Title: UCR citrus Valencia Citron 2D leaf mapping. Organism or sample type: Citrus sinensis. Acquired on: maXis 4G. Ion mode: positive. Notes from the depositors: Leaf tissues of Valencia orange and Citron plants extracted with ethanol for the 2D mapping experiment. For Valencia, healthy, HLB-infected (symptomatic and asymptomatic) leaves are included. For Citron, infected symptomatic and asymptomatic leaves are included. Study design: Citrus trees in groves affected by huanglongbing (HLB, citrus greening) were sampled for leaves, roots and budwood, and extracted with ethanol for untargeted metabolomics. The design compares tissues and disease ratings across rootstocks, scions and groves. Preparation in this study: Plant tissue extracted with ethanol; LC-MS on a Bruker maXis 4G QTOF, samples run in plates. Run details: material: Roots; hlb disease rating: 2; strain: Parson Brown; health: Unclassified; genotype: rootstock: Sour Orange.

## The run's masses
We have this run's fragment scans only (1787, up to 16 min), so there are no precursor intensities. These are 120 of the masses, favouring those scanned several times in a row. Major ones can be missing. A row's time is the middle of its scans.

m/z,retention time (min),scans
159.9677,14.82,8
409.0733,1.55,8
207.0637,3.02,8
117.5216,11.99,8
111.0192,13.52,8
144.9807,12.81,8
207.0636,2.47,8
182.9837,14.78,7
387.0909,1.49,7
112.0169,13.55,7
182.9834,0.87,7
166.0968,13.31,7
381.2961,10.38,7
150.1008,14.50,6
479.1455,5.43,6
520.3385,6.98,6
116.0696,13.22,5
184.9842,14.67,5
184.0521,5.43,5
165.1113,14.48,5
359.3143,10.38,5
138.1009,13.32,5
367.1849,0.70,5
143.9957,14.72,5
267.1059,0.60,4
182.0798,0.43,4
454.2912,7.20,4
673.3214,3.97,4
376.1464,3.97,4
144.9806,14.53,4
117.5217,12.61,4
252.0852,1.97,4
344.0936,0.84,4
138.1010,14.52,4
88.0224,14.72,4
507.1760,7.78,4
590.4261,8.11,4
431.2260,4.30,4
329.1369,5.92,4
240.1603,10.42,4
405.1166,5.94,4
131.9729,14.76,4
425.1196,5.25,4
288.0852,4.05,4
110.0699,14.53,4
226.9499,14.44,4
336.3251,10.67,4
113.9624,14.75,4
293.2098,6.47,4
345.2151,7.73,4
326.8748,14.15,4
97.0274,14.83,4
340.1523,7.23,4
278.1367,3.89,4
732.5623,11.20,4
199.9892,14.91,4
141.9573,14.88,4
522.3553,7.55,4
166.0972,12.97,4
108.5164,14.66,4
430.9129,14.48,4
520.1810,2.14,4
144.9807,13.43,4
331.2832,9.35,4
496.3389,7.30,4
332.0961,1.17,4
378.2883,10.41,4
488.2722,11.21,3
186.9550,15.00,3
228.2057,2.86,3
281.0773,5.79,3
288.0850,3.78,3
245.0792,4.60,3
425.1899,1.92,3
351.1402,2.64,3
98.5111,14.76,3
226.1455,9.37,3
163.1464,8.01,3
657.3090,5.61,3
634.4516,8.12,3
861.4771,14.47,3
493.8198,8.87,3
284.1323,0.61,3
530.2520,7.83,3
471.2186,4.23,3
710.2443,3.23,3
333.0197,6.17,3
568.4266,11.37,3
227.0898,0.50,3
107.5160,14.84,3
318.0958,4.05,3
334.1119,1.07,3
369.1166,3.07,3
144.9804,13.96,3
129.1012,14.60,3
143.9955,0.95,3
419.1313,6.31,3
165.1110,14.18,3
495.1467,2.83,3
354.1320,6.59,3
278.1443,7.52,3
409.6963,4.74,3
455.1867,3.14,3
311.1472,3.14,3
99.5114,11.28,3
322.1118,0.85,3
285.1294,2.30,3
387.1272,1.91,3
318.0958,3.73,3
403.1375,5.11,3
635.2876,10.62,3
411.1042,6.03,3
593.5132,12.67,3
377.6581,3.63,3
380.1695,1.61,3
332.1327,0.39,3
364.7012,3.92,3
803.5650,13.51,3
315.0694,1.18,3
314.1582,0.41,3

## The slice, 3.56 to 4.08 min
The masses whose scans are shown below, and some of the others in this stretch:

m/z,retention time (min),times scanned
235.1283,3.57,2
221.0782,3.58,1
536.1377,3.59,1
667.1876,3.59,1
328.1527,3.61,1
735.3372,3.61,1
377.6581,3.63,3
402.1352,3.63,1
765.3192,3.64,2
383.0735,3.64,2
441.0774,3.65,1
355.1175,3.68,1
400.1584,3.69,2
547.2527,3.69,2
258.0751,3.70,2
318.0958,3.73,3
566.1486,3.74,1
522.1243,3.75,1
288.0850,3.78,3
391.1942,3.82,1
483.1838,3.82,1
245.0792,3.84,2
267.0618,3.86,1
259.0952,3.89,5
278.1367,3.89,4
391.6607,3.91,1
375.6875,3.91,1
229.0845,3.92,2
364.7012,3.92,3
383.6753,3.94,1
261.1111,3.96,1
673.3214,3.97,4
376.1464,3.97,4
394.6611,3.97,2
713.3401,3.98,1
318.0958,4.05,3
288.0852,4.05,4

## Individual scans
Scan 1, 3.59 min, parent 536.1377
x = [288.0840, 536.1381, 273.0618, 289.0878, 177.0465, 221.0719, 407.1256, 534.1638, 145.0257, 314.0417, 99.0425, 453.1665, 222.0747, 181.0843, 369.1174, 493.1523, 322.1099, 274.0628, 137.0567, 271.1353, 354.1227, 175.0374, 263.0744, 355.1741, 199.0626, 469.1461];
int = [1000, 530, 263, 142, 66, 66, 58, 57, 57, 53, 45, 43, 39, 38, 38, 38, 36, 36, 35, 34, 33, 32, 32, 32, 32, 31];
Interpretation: Ion C24H26NO13+, likely [M+H]+ of C24H25NO13; structure open. This scan alone may not settle the call.

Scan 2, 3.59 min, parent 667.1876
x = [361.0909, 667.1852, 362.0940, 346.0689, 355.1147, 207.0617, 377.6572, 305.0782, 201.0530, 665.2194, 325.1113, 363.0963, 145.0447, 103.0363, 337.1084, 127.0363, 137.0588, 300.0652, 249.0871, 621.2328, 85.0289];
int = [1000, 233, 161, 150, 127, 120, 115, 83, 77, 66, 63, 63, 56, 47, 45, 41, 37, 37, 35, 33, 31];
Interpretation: Ion C30H35O17+, likely [M+H]+ of C30H34O17; structure open. Likely class: Flavonoids.

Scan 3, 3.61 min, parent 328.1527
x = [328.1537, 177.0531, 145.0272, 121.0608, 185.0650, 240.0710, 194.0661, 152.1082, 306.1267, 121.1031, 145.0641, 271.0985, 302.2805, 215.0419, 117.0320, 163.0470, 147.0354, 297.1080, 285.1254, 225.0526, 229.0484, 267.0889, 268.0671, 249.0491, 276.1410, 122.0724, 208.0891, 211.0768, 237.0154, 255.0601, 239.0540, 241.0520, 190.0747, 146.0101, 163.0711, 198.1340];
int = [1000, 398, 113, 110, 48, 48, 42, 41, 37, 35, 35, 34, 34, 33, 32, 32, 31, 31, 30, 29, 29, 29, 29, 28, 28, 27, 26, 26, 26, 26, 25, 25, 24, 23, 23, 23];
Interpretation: Ion C19H22NO4+, likely [M+H]+ of C19H21NO4; structure open. This scan alone may not settle the call.
Chance of each structure for C19H21NO4 [M+H]+:
- 0.22 COc1ccc(CCNC(=O)C=Cc2ccc(O)c(OC)c2)cc1
- 0.03 COc1cc(C=CC(=O)N(C)CCc2ccc(O)cc2)ccc1O
- 0.75 something else

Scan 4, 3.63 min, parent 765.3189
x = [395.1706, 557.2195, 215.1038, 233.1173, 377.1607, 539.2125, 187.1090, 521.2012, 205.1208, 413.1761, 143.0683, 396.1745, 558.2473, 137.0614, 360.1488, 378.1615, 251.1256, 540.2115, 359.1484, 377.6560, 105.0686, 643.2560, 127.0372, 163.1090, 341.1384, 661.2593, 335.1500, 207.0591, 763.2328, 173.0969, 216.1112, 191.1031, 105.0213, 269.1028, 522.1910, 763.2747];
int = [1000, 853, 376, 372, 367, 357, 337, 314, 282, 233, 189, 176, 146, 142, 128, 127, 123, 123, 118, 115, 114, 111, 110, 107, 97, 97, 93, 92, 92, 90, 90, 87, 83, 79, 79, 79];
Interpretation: Tentative composition C34H53O19+. This scan alone may not settle the call.

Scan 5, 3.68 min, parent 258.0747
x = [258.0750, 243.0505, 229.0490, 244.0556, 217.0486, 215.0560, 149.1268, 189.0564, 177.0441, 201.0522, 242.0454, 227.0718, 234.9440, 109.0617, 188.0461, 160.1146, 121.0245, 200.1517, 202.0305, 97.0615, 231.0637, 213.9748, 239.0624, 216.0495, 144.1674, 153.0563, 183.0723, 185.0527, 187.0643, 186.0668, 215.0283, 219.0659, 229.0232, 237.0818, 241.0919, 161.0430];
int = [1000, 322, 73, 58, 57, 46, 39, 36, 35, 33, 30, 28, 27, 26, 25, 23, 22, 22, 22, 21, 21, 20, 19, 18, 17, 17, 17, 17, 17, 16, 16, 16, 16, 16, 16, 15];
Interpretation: Ion C14H12NO4+, likely [M+H]+ of C14H11NO4; structure open. This scan alone may not settle the call.

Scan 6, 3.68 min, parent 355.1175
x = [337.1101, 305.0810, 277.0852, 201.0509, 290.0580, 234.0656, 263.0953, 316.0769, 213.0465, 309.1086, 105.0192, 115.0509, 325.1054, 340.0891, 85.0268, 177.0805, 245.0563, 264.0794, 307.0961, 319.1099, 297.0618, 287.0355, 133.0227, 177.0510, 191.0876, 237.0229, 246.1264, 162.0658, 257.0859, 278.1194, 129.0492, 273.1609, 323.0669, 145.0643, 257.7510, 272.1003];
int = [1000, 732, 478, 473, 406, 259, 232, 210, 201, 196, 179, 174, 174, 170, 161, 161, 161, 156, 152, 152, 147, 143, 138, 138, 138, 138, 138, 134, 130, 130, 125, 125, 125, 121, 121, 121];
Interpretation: Neutral losses: CH2O to 325.1054, CH2O2 to 309.1086. Assigned ions: 309.1086 C19H17O4+, 277.0852 C18H13O3+, 201.0509 C12H9O3+. Tentative composition C20H19O6+.

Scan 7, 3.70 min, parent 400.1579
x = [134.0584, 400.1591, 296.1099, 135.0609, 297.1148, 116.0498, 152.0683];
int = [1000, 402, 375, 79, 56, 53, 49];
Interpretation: Peaks explained: 296.1099 C14H18NO6+, 134.0584 C8H8NO+, 116.0498 C8H6N+. Tentative composition C18H26NO9+.
Chance of each structure for C18H25NO9 [M+H]+:
- 0.11 CNc1ccccc1C(=O)OCC1OC(OC(C)(C)C(=O)O)C(O)C(O)C1O (in silico)
- 0.89 something else

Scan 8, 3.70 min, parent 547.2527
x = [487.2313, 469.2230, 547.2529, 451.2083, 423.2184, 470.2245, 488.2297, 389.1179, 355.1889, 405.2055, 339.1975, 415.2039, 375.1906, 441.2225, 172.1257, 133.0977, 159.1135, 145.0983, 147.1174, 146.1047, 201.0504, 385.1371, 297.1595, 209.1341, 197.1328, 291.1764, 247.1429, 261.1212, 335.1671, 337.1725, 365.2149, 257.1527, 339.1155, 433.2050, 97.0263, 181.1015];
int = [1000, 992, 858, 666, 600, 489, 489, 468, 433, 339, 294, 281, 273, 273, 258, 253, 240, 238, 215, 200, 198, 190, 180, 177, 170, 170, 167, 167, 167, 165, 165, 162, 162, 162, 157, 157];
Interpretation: Neutral losses: C5H8O4 to 415.2039. Fragment formulas: 487.2313 C27H35O8+, 451.2083 C27H31O6+, 389.1179 C20H21O8+, 355.1889 C22H27O4+. Tentative composition C29H39O10+.

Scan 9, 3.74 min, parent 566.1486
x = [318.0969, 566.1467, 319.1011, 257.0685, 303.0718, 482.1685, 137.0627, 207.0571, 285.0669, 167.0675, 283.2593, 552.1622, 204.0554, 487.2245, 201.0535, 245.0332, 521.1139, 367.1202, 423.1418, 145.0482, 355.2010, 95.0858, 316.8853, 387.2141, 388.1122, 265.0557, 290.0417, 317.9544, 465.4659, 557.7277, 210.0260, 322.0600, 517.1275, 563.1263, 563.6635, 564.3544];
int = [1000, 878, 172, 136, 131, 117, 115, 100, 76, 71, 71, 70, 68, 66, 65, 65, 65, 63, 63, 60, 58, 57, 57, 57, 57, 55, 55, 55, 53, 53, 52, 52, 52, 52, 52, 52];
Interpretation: Tentative composition C25H28NO14+. This scan alone may not settle the call.

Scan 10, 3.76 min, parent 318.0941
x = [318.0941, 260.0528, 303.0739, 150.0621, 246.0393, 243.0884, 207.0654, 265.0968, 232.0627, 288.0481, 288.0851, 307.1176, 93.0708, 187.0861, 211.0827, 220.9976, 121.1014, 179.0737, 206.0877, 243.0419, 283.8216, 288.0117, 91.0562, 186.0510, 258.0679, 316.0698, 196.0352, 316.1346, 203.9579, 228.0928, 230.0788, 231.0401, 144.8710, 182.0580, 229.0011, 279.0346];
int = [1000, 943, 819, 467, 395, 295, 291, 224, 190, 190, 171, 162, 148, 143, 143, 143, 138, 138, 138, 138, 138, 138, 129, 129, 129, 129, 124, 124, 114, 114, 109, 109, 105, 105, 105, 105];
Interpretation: Neutral losses: C5H8O4 to 186.0510. Tentative composition C16H16NO6+. This scan alone may not settle the call.

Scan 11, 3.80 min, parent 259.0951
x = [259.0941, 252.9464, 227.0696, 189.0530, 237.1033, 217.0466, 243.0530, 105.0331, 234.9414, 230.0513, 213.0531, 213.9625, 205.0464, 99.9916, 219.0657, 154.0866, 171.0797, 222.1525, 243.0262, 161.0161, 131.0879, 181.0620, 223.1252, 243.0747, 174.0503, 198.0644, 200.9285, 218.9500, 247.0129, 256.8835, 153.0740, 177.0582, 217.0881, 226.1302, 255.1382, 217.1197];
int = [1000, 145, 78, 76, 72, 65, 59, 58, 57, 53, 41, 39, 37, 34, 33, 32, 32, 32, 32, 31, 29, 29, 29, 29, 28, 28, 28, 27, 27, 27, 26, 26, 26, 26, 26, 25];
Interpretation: Neutral losses: C3H6 to 217.0466, C2H6O to 213.0531. Ion formula C15H15O4+; adduct and structure open. This scan alone may not settle the call.

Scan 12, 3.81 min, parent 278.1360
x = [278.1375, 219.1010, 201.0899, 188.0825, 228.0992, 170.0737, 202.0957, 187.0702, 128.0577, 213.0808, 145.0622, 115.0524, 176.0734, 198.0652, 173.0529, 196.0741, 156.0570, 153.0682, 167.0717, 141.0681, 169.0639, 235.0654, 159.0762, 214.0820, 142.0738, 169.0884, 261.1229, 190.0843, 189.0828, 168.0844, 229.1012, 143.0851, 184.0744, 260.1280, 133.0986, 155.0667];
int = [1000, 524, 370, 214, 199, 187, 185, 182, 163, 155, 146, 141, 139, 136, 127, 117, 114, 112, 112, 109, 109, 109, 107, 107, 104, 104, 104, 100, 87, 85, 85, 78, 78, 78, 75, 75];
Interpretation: Neutral losses: C3H9NO2 to 187.0702. Tentative composition C15H20NO4+. This scan alone may not settle the call.

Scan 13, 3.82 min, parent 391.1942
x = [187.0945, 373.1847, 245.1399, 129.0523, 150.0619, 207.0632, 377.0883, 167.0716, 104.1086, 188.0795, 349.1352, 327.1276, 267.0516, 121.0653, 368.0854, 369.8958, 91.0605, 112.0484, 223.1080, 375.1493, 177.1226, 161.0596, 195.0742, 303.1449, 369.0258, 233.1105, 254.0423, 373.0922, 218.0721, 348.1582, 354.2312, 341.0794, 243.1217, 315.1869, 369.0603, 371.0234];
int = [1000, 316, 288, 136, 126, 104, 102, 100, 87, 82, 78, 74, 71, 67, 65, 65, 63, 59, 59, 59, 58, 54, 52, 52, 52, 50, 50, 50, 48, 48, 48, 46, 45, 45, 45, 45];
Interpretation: Ion C18H31O9+, likely [M+H]+ of C18H30O9; structure open. This scan alone may not settle the call.
Chance of each structure for C18H30O9 [M+H]+:
- 0.13 CC(COC(=O)CCCCC(=O)O)OCC(C)OC(=O)CCCCC(=O)O
- 0.05 O=C(O)CCCCC(=O)OCCCOCCCOC(=O)CCCCC(=O)O (in silico)
- 0.03 CC(COCC(C)OC(=O)CCCCC(=O)O)OC(=O)CCCCC(=O)O (in silico)
- 0.79 something else

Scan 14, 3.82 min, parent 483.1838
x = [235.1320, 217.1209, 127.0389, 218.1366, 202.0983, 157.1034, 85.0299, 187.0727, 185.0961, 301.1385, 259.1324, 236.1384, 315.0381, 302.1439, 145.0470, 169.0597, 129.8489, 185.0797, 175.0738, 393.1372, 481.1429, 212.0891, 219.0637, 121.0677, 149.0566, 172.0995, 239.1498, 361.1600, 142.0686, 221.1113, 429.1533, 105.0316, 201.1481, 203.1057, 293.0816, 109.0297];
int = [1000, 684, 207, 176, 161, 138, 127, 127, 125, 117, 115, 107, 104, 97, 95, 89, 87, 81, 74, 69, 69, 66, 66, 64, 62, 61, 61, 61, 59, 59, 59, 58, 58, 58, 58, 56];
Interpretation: Ion C23H31O11+, likely [M+H]+ of C23H30O11; structure open. This scan alone may not settle the call.

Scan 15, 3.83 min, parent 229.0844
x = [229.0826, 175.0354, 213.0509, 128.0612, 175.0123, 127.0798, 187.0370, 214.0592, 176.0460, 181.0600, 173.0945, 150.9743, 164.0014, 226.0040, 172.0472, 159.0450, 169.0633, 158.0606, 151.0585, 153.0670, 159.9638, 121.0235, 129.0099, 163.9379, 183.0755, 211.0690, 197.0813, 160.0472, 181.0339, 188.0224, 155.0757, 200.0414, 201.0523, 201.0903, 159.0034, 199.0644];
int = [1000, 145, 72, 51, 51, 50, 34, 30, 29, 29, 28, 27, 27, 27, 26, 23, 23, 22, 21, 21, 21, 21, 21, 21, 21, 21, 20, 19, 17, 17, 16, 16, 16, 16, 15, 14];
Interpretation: Neutral losses: C2H4 to 201.0523, C3H6 to 187.0370, C2H4O2 to 169.0633. Ion formula C14H13O3+; adduct and structure open. This scan alone may not settle the call.

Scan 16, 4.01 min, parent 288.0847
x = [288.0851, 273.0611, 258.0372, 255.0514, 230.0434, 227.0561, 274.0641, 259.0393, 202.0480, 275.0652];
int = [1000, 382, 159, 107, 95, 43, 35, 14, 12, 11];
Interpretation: Fragment formulas: 258.0372 C13H8NO5+, 230.0434 C12H8NO4+. Ion C15H14NO5+, likely [M+H]+ of C15H13NO5; structure open. Likely class: Quinolines and derivatives.
Chance of each structure for C15H13NO5 [M+H]+:
- 0.24 Citrusinine II, COc1c(O)cc(O)c2c(=O)c3cccc(O)c3n(C)c12
- 0.05 COc1c(O)cc(OC)c2c(=O)c3cccc(O)c3[nH]c12 (in silico)
- 0.71 something else

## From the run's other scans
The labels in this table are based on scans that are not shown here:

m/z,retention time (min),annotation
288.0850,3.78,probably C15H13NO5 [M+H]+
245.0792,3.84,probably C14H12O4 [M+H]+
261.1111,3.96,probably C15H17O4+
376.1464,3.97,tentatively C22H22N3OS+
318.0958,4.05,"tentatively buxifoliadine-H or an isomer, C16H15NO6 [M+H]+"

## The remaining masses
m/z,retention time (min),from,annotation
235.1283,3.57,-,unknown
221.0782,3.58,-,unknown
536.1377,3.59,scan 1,probably C24H25NO13 [M+H]+
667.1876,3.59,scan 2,probably C30H34O17 [M+H]+
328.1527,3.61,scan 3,probably C19H21NO4 [M+H]+
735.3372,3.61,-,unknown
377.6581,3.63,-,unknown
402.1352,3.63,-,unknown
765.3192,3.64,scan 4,tentatively C34H53O19+
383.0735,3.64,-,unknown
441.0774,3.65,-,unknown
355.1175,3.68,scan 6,tentatively C20H19O6+
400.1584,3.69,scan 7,tentatively C18H26NO9+
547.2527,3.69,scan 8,tentatively C29H39O10+
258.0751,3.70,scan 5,probably C14H11NO4 [M+H]+
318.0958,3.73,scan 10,tentatively C16H16NO6+
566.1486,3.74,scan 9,tentatively C25H28NO14+
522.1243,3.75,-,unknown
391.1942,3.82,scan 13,probably C18H30O9 [M+H]+
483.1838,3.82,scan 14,probably C23H30O11 [M+H]+
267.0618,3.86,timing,probably [M+Na]+ of the molecule that gives 245.0792 (C14H12O4)
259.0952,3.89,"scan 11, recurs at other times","probably C15H15O4+ (perhaps background, or a peak's tail)"
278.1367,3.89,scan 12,tentatively C15H20NO4+
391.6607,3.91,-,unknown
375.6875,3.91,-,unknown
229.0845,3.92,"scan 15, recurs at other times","probably C14H13O3+ (perhaps background, or a peak's tail)"
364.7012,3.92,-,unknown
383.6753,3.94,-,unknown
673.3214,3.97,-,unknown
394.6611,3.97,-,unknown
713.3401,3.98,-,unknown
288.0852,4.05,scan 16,probably C15H13NO5 [M+H]+

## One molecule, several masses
- At 3.84 min, 2 masses probably come from one molecule, C14H12O4: 245.0792 [M+H]+ and 267.0618 [M+Na]+.